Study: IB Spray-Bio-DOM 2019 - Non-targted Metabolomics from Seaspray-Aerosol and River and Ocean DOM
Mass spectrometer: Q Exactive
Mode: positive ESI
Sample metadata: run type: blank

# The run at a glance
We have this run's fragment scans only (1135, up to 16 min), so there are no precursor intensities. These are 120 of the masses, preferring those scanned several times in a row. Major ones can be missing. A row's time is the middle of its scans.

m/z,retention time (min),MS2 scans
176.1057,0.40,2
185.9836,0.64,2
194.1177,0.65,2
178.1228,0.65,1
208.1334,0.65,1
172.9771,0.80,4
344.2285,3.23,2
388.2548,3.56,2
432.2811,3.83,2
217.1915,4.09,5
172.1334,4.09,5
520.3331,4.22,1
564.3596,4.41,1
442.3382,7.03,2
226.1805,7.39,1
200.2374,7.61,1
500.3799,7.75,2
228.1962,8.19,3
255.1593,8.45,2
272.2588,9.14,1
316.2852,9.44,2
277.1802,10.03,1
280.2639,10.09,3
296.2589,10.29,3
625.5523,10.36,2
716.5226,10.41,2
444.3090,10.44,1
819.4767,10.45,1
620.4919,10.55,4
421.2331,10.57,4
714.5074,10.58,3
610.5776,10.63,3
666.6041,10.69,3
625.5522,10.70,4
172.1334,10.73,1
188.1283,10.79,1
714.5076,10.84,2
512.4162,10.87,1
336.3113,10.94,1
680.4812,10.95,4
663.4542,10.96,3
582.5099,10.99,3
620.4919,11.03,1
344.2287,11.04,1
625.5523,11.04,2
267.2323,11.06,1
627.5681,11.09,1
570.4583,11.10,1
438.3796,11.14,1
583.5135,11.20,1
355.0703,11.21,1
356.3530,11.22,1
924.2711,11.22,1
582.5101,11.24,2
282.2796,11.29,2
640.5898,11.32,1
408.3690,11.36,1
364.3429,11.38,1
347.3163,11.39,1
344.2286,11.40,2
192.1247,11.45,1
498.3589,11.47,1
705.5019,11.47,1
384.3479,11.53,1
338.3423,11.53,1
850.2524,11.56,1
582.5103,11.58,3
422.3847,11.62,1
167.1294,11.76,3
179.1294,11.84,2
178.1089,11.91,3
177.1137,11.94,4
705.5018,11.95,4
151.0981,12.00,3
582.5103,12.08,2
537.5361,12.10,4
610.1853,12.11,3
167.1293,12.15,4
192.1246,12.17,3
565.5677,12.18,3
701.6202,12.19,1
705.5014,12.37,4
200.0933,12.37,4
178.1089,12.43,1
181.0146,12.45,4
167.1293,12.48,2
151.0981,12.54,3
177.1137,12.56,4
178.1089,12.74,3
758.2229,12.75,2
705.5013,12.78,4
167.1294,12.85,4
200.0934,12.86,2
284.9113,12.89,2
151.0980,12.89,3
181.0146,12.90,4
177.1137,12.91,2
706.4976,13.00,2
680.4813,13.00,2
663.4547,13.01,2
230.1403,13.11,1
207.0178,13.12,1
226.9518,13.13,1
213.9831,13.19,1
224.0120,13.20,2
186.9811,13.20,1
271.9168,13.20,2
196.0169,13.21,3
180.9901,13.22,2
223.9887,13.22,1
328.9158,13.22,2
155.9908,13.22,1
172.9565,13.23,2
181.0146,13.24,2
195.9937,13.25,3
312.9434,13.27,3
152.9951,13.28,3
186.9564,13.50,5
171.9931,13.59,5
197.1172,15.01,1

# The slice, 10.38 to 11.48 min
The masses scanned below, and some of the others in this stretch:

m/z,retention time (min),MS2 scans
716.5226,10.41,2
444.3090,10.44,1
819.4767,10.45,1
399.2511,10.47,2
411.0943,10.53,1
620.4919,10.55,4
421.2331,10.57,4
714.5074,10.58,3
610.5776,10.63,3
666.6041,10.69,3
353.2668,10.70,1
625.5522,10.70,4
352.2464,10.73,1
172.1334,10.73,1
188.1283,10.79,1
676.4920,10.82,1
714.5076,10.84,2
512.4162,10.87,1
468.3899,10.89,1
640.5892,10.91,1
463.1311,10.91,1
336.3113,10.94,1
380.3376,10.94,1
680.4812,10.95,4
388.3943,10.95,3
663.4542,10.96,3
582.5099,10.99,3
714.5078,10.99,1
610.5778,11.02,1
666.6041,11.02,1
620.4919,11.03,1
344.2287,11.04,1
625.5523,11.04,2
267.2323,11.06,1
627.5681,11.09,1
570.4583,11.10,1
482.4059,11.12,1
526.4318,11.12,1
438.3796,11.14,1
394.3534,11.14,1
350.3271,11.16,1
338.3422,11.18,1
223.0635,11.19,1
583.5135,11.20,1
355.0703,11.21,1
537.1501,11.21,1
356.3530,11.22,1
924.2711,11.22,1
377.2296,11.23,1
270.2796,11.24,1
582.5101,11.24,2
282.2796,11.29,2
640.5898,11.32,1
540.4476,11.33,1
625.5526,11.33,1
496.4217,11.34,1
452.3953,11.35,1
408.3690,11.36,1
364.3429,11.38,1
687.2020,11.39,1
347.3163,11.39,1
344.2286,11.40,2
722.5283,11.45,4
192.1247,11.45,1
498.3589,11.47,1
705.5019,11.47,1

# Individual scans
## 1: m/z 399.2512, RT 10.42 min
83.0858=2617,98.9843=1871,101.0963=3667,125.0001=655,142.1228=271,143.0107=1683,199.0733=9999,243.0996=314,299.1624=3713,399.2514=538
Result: Putatively Tri(butoxyethyl)phosphate (C18H39O7P, [M+H]+): CCCCOCCOP(=O)(OCCOCCCC)OCCOCCCC. Compound class: Organic phosphoric acids and derivatives.
Peak formulas, by exact mass: 83.0858 = C6H11+ | 98.9843 = H4O4P+ | 101.0963 = C6H13O+ | 125.0001 = C2H6O4P+ | 143.0107 = C2H8O5P+ | 199.0733 = C6H16O5P+ | 243.0996 = C8H20O6P+ | 299.1624 = C12H28O6P+ | 399.2514 = C18H40O7P+ (precursor)

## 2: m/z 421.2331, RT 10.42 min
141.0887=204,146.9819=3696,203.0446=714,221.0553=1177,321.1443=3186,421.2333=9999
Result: The ion is C18H39NaO7P+.
Peak formulas, by exact mass: 141.0887 = C6H14NaO2+ | 146.9819 = C2H5NaO4P+ | 203.0446 = C6H13NaO4P+ | 221.0553 = C6H15NaO5P+ | 321.1443 = C12H27NaO6P+ | 421.2333 = C18H39NaO7P+ (precursor)

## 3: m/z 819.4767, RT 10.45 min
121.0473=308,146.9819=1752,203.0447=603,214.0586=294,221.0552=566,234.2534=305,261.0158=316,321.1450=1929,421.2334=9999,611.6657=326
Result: The ion is C36H78NaO14P2+. Class: Organic phosphoric acids and derivatives.
Peak formulas, by exact mass: 221.0552 = C6H15NaO5P+ | 321.1450 = C12H27NaO6P+ | 421.2334 = C18H39NaO7P+

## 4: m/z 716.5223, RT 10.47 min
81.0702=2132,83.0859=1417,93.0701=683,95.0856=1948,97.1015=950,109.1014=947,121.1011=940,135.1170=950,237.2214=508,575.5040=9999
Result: PE 34:2, C39H74NO8P, [M+H]+; phosphatidylethanolamine by its class-specific fragments. Only the total of carbons and double bonds is known.
Peak formulas, by exact mass: 81.0702 = C6H9+ | 83.0859 = C6H11+ | 93.0701 = C7H9+ | 95.0856 = C7H11+ | 97.1015 = C7H13+ | 109.1014 = C8H13+ | 121.1011 = C9H13+ | 135.1170 = C10H15+ | 237.2214 = C16H29O+ | 575.5040 = C37H67O4+

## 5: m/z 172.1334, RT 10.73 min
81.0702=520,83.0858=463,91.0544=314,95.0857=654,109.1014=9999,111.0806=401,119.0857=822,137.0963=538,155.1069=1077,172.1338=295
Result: Likely formula C9H14O2 ([M+NH4]+, ion C9H18NO2+).
Peak formulas, by exact mass: 81.0702 = C6H9+ loss of C3H9NO2 | 83.0858 = C6H11+ loss of C3H7NO2 | 95.0857 = C7H11+ loss of C2H7NO2 | 109.1014 = C8H13+ loss of CH5NO2 | 111.0806 = C7H11O+ loss of C2H7NO | 119.0857 = C9H11+ loss of 2 H2O + NH3 | 137.0963 = C9H13O+ loss of H2O + NH3 | 155.1069 = C9H15O2+ loss of NH3 | 172.1338 = C9H18NO2+ (precursor)

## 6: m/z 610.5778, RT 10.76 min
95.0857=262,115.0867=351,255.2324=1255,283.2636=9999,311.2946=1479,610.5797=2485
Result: The ion is C38H76NO4+.
Peak formulas, by exact mass: 255.2324 = C16H31O2+ | 283.2636 = C18H35O2+ | 311.2946 = C20H39O2+ | 610.5797 = C38H76NO4+ (precursor)

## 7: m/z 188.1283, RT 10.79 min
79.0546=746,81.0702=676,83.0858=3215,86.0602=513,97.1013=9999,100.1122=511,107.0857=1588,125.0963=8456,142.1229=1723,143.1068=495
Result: Likely formula C9H17NO3 ([M+H]+, ion C9H18NO3+).
Peak formulas, by exact mass: 79.0546 = C6H7+ | 81.0702 = C6H9+ | 83.0858 = C6H11+ | 86.0602 = C4H8NO+ | 97.1013 = C7H13+ loss of C2H5NO3 | 100.1122 = C6H14N+ loss of C3H4O3 | 107.0857 = C8H11+ | 125.0963 = C8H13O+ loss of CH5NO2 | 142.1229 = C8H16NO+ loss of CH2O2 | 143.1068 = C8H15O2+ loss of CH3NO

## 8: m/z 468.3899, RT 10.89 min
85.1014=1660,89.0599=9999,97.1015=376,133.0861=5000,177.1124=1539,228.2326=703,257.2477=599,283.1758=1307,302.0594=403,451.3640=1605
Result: Likely formula C24H50O7 ([M+NH4]+, ion C24H54NO7+). Class: Organooxygen compounds.
Peak formulas, by exact mass: 85.1014 = C6H13+ | 228.2326 = C14H30NO+ | 257.2477 = C16H33O2+ | 283.1758 = C12H27O7+ | 451.3640 = C24H51O7+ loss of NH3
Chance of each structure for C24H50O7 [M+NH4]+: Hexaethylene glycol monododecyl ether, CCCCCCCCCCCCOCCOCCOCCOCCOCCOCCO, p=0.38 | CCCCCCCCCCC(C)OCCOCCOCCOCCOCCOCCO (in silico), p=0.05 | none of these, p=0.57

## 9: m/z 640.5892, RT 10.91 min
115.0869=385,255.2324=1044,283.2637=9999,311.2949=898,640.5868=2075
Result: Ion formula probably C39H78NO5+.
Peak formulas, by exact mass: 255.2324 = C16H31O2+ | 283.2637 = C18H35O2+ | 311.2949 = C20H39O2+ | 640.5868 = C39H78NO5+ (precursor)

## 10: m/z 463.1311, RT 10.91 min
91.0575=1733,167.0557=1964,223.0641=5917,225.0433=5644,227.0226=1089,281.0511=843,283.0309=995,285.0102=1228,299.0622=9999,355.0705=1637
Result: Likely siloxane background ion.

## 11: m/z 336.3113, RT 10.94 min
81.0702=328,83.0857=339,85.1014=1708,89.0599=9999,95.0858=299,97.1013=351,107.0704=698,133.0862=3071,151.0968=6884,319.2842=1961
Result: [M+NH4]+ of C18H38O4; probably Triethylene Glycol Monododecyl Ether, CCCCCCCCCCCCOCCOCCOCCO or a near isomer. Class: Organooxygen compounds.
Peak formulas, by exact mass: 85.1014 = C6H13+ | 107.0704 = C4H11O3+ | 151.0968 = C6H15O4+ | 319.2842 = C18H39O4+ loss of NH3

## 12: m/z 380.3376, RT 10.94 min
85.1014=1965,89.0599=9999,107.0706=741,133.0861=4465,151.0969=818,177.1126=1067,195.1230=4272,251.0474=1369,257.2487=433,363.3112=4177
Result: [M+NH4]+ of C20H42O5; probably 3,6,9,12-Tetraoxatetracosan-1-ol, CCCCCCCCCCCCOCCOCCOCCOCCO or a near isomer. Class: Organooxygen compounds.
Peak formulas, by exact mass: 85.1014 = C6H13+ | 107.0706 = C4H11O3+ | 151.0969 = C6H15O4+ | 195.1230 = C8H19O5+ | 363.3112 = C20H43O5+ loss of NH3

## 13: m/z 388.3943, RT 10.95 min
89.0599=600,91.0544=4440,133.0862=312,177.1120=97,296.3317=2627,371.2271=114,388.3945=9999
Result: [M]+ of C27H50N: N-Benzyldimethylstearyl ammonium, CCCCCCCCCCCCCCCCCC[N+](C)(C)Cc1ccccc1, or an isomer much like it.
Peak formulas, by exact mass: 91.0544 = C7H7+ | 296.3317 = C20H42N+ loss of C7H8 | 388.3945 = C27H50N+ (precursor)

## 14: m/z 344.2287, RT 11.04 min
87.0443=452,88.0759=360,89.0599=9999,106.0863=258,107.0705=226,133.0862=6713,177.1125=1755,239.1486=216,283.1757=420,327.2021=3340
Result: [M+NH4]+ of C14H30O8: heptaethylene glycol, OCCOCCOCCOCCOCCOCCOCCO, or an isomer much like it.
Peak formulas, by exact mass: 87.0443 = C4H7O2+ | 89.0599 = C4H9O2+ | 133.0862 = C6H13O3+ | 177.1125 = C8H17O4+ | 283.1757 = C12H27O7+ loss of C2H7NO | 327.2021 = C14H31O8+ loss of NH3
Chance of each structure for C14H30O8 [M+NH4]+: heptaethylene glycol, OCCOCCOCCOCCOCCOCCOCCO, p=0.48 | none of these, p=0.52

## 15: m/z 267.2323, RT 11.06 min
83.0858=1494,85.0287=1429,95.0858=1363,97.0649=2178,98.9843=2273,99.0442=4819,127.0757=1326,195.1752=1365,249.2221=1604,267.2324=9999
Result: The ion is C17H31O2+.
Peak formulas, by exact mass: 83.0858 = C6H11+ | 85.0287 = C4H5O2+ | 95.0858 = C7H11+ | 97.0649 = C6H9O+ | 99.0442 = C5H7O2+ | 127.0757 = C7H11O2+ | 195.1752 = C13H23O+ loss of C4H8O | 249.2221 = C17H29O+ loss of H2O | 267.2324 = C17H31O2+ (precursor)

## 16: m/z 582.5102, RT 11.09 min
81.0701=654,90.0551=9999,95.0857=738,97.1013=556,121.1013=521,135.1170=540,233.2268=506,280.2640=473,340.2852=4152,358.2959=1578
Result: The ion is C35H68NO5+. Class: Carboxylic acids and derivatives.
Peak formulas, by exact mass: 81.0701 = C6H9+ | 90.0551 = C3H8NO2+ | 95.0857 = C7H11+ | 97.1013 = C7H13+ | 121.1013 = C9H13+ | 135.1170 = C10H15+ | 233.2268 = C17H29+ | 280.2640 = C18H34NO+ | 340.2852 = C20H38NO3+ | 358.2959 = C20H40NO4+

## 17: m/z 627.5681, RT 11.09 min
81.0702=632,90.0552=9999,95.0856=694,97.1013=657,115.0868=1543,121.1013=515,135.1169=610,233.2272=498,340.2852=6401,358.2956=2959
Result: Small ions: 135.1169 C10H15+, 121.1013 C9H13+, 115.0868 C5H11N2O+, 97.1013 C7H13+, 95.0856 C7H11+, 90.0552 C3H8NO2+, 81.0702 C6H9+. Tentative formulas, best first: C37H75N2O5+, score 0.46. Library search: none.

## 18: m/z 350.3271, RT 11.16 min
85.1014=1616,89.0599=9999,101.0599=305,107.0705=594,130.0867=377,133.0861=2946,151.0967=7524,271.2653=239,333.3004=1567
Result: [M+NH4]+ of C19H40O4; a weak lead is 2-[2-(2-tridecoxyethoxy)ethoxy]ethanol, CCCCCCCCCCCCCOCCOCCOCCO or something close to it. Class: Organooxygen compounds.
Peak formulas, by exact mass: 85.1014 = C6H13+ | 107.0705 = C4H11O3+ | 151.0967 = C6H15O4+ | 333.3004 = C19H41O4+ loss of NH3

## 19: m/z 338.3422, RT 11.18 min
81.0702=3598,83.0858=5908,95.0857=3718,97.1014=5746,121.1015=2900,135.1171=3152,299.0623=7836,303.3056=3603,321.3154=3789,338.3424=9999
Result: A weak lead: FA 22:1 amide, C22H43NO, [M+H]+.
Peak formulas, by exact mass: 81.0702 = C6H9+ | 83.0858 = C6H11+ | 95.0857 = C7H11+ | 97.1014 = C7H13+ | 121.1015 = C9H13+ | 135.1171 = C10H15+ | 303.3056 = C22H39+ loss of H2O + NH3 | 321.3154 = C22H41O+ loss of NH3 | 338.3424 = C22H44NO+ (precursor)

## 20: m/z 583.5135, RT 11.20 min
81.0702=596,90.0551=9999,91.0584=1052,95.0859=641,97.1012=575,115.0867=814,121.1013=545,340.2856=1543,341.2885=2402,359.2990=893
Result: Likely formula C35H67NO5 ([M+H]+, ion C35H68NO5+). Class: Carboxylic acids and derivatives. The selected precursor is its M+1 isotope peak.

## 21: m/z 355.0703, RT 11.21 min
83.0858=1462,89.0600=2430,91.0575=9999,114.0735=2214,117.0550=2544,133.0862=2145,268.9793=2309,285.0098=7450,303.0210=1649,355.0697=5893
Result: Small ions: 133.0862 C6H13O3+, 117.0550 C5H9O3+, 89.0600 C4H9O2+, 83.0858 C6H11+. Often a marker: 133.0862 (polyethylene glycol unit), 89.0600 (polyethylene glycol unit); isomers are possible. Formula: undetermined. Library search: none.

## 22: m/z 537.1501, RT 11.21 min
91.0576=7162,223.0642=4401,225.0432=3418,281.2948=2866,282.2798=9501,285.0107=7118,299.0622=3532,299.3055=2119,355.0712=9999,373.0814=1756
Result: Likely siloxane background ion.

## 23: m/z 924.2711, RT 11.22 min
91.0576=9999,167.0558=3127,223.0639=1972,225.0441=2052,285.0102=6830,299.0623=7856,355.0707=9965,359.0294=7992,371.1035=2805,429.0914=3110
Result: Likely siloxane background ion.

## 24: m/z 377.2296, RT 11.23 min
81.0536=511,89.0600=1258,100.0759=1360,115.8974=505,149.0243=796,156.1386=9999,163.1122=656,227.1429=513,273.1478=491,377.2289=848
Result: Small ions: 163.1122 C11H15O+, 156.1386 C9H18NO+, 100.0759 C5H10NO+, 89.0600 C4H9O2+. Tentative formulas, best first: C17H33N2O7+, score 0.12. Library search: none.

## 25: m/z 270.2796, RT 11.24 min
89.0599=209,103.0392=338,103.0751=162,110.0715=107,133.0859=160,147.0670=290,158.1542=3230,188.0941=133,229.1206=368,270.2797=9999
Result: Likely formula C17H35NO ([M+H]+, ion C17H36NO+). This scan alone may not settle the call.
Peak formulas, by exact mass: 158.1542 = C9H20NO+ | 270.2797 = C17H36NO+ (precursor)

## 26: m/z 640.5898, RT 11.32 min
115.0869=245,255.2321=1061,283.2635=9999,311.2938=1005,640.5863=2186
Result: Ion formula probably C39H78NO5+.
Peak formulas, by exact mass: 255.2321 = C16H31O2+ | 283.2635 = C18H35O2+ | 640.5863 = C39H78NO5+ (precursor)

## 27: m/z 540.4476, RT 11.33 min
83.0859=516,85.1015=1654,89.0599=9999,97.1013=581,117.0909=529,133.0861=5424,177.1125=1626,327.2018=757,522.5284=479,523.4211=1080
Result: [M+NH4]+ of C28H58O8; a weak lead is CCCCCCCCCCCCCCOCCOCCOCCOCCOCCOCCOCCO or something close to it.
Peak formulas, by exact mass: 83.0859 = C6H11+ | 85.1015 = C6H13+ | 97.1013 = C7H13+ | 117.0909 = C6H13O2+ | 327.2018 = C14H31O8+ | 523.4211 = C28H59O8+ loss of NH3
Chance of each structure for C28H58O8 [M+NH4]+: CCCCCCCCCCCCCCOCCOCCOCCOCCOCCOCCOCCO, p=0.50 | none of these, p=0.50

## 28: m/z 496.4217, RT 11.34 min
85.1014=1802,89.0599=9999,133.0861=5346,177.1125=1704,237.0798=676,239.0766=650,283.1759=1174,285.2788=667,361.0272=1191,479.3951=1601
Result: [M+NH4]+ of C26H54O7; a weak lead is 3,6,9,12,15,18-Hexaoxadotriacontan-1-ol, CCCCCCCCCCCCCCOCCOCCOCCOCCOCCOCCO or something close to it. Class: Organooxygen compounds.
Peak formulas, by exact mass: 85.1014 = C6H13+ | 283.1759 = C12H27O7+ | 479.3951 = C26H55O7+ loss of NH3
Chance of each structure for C26H54O7 [M+NH4]+: 3,6,9,12,15,18-Hexaoxadotriacontan-1-ol, CCCCCCCCCCCCCCOCCOCCOCCOCCOCCOCCO, p=0.45 | none of these, p=0.55

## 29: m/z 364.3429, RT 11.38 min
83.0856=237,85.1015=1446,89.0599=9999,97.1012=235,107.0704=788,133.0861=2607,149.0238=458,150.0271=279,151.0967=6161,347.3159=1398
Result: [M+NH4]+ of C20H42O4; a weak lead is 2-[2-(2-tetradecoxyethoxy)ethoxy]ethanol, CCCCCCCCCCCCCCOCCOCCOCCO or something close to it. Class: Organooxygen compounds.
Peak formulas, by exact mass: 85.1015 = C6H13+ | 107.0704 = C4H11O3+ | 151.0967 = C6H15O4+ | 347.3159 = C20H43O4+ loss of NH3
Chance of each structure for C20H42O4 [M+NH4]+: 2-[2-(2-tetradecoxyethoxy)ethoxy]ethanol, CCCCCCCCCCCCCCOCCOCCOCCO, p=0.45 | none of these, p=0.55

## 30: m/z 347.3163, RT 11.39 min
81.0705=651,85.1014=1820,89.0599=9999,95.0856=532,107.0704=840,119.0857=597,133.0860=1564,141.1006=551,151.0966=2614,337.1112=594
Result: Appears at about the same time as scan 29, and the two masses fit one molecule, C20H42O4, as [M+NH4]+ there and [M+H]+ here. [M+H]+ of C20H42O4; probably 2-[2-(2-tetradecoxyethoxy)ethoxy]ethanol, CCCCCCCCCCCCCCOCCOCCOCCO or a near isomer.
Peak formulas, by exact mass: 81.0705 = C6H9+ | 85.1014 = C6H13+ | 95.0856 = C7H11+ | 107.0704 = C4H11O3+ | 119.0857 = C9H11+ | 151.0966 = C6H15O4+

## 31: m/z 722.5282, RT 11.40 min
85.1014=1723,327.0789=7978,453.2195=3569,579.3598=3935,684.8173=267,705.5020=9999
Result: Ion formula probably C45H73NO4P+.
Peak formulas, by exact mass: 85.1014 = C6H13+ | 327.0789 = C18H16O4P+ | 453.2195 = C27H34O4P+ | 579.3598 = C36H52O4P+ | 705.5020 = C45H70O4P+ loss of NH3
Chance of each structure for C45H69O4P [M+NH4]+: tris(4-nonylphenyl) phosphate, CCCCCCCCCc1ccc(OP(=O)(Oc2ccc(CCCCCCCCC)cc2)Oc2ccc(CCCCCCCCC)cc2)cc1, p=0.20 | tris(2-nonylphenyl) phosphate, CCCCCCCCCc1ccccc1OP(=O)(Oc1ccccc1CCCCCCCCC)Oc1ccccc1CCCCCCCCC, p=0.05 | (3-nonylphenyl) bis(4-nonylphenyl) phosphate, CCCCCCCCCc1ccc(OP(=O)(Oc2ccc(CCCCCCCCC)cc2)Oc2cccc(CCCCCCCCC)c2)cc1, p=0.03 | CC(C)CCCCCCc1ccc(OP(=O)(Oc2ccc(CCCCCCC(C)C)cc2)Oc2ccc(CCCCCCC(C)C)cc2)cc1 (in silico), p=0.03 | none of these, p=0.69

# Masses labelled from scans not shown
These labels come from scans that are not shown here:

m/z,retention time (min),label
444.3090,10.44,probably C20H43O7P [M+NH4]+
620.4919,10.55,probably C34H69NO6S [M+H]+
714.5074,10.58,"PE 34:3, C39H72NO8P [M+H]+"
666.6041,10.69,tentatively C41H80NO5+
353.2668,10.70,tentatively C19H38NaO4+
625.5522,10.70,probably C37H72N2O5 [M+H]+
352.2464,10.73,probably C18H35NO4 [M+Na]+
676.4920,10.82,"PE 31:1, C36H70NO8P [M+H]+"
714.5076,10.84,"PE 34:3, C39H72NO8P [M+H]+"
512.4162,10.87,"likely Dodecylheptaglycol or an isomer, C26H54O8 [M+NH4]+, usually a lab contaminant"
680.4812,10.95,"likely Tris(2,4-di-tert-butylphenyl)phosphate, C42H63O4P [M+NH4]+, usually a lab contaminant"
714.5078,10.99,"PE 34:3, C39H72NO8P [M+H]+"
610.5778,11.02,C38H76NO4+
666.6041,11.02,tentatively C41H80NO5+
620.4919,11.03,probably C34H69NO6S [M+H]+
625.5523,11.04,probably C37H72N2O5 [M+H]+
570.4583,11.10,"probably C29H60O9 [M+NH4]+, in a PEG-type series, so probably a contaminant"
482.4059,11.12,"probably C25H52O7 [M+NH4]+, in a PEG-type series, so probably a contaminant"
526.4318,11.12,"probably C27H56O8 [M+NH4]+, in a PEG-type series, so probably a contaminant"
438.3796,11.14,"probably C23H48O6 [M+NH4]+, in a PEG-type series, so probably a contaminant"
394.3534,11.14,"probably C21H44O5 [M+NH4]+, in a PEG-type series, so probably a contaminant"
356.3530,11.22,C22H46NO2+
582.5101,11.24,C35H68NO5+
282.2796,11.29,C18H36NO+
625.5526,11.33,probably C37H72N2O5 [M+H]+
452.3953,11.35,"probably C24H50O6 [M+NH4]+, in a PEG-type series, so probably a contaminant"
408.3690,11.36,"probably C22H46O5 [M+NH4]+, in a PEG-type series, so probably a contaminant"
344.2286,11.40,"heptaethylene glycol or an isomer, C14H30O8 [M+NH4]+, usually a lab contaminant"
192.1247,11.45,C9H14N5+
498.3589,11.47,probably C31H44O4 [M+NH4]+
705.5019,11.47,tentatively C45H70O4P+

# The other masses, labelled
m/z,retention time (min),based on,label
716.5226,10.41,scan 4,"PE 34:2, C39H74NO8P [M+H]+"
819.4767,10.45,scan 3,C36H78NaO14P2+
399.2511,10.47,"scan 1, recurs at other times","putatively Tri(butoxyethyl)phosphate, C18H39O7P [M+H]+, usually a lab contaminant (perhaps background, or a peak's tail)"
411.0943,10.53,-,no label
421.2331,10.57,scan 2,C18H39NaO7P+
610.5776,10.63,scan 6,C38H76NO4+
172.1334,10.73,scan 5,probably C9H14O2 [M+NH4]+
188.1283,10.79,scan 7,probably C9H17NO3 [M+H]+
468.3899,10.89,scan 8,probably C24H50O7 [M+NH4]+
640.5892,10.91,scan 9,tentatively C39H78NO5+
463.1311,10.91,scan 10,probably a siloxane background ion
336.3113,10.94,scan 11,"likely Triethylene Glycol Monododecyl Ether or an isomer, C18H38O4 [M+NH4]+, usually a lab contaminant"
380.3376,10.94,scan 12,"likely 3,6,9,12-Tetraoxatetracosan-1-ol or an isomer, C20H42O5 [M+NH4]+, usually a lab contaminant"
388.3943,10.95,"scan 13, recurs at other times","N-Benzyldimethylstearyl ammonium or an isomer, C27H50N [M]+, usually a lab contaminant (perhaps background, or a peak's tail)"
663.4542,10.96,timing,"probably [M+H]+ of the molecule that gives 680.4812 (likely Tris(2,4-di-tert-butylphenyl)phosphate), usually a lab contaminant"
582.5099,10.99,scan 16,C35H68NO5+
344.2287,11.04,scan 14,"heptaethylene glycol or an isomer, C14H30O8 [M+NH4]+, usually a lab contaminant"
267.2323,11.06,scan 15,C17H31O2+
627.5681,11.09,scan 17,no label
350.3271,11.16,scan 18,"tentatively 2-[2-(2-tridecoxyethoxy)ethoxy]ethanol or an isomer, C19H40O4 [M+NH4]+, usually a lab contaminant"
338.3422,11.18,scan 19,"tentatively FA 22:1 amide, C22H43NO [M+H]+, usually a lab contaminant"
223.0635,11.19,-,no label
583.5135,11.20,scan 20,perhaps an isotope peak of C35H68NO5+
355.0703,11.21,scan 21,no label
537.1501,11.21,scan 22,probably a siloxane background ion
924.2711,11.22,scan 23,probably a siloxane background ion
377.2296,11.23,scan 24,no label
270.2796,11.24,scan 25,probably C17H35NO [M+H]+
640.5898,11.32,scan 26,tentatively C39H78NO5+
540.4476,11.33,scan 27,"tentatively CCCCCCCCCCCCCCOCCOCCOCCOCCOCCOCCOCCO or an isomer, C28H58O8 [M+NH4]+, usually a lab contaminant"
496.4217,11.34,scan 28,"tentatively 3,6,9,12,15,18-Hexaoxadotriacontan-1-ol or an isomer, C26H54O7 [M+NH4]+, usually a lab contaminant"
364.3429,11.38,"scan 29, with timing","probably [M+NH4]+ of the molecule that gives 347.3163 (likely 2-[2-(2-tetradecoxyethoxy)ethoxy]ethanol or an isomer), usually a lab contaminant"
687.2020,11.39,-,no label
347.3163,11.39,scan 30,"likely 2-[2-(2-tetradecoxyethoxy)ethoxy]ethanol or an isomer, C20H42O4 [M+H]+, usually a lab contaminant"
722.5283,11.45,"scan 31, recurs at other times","tentatively C45H73NO4P+ (perhaps background, or a peak's tail)"

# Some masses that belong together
- At 10.95 min, 2 masses probably come from one molecule, likely Tris(2,4-di-tert-butylphenyl)phosphate (C42H63O4P), usually a lab contaminant: 680.4812 [M+NH4]+ and 663.4542 [M+H]+.
- At 11.39 min, 2 masses probably come from one molecule, likely 2-[2-(2-tetradecoxyethoxy)ethoxy]ethanol or an isomer (C20H42O4), usually a lab contaminant: 347.3163 [M+H]+ and 364.3429 [M+NH4]+.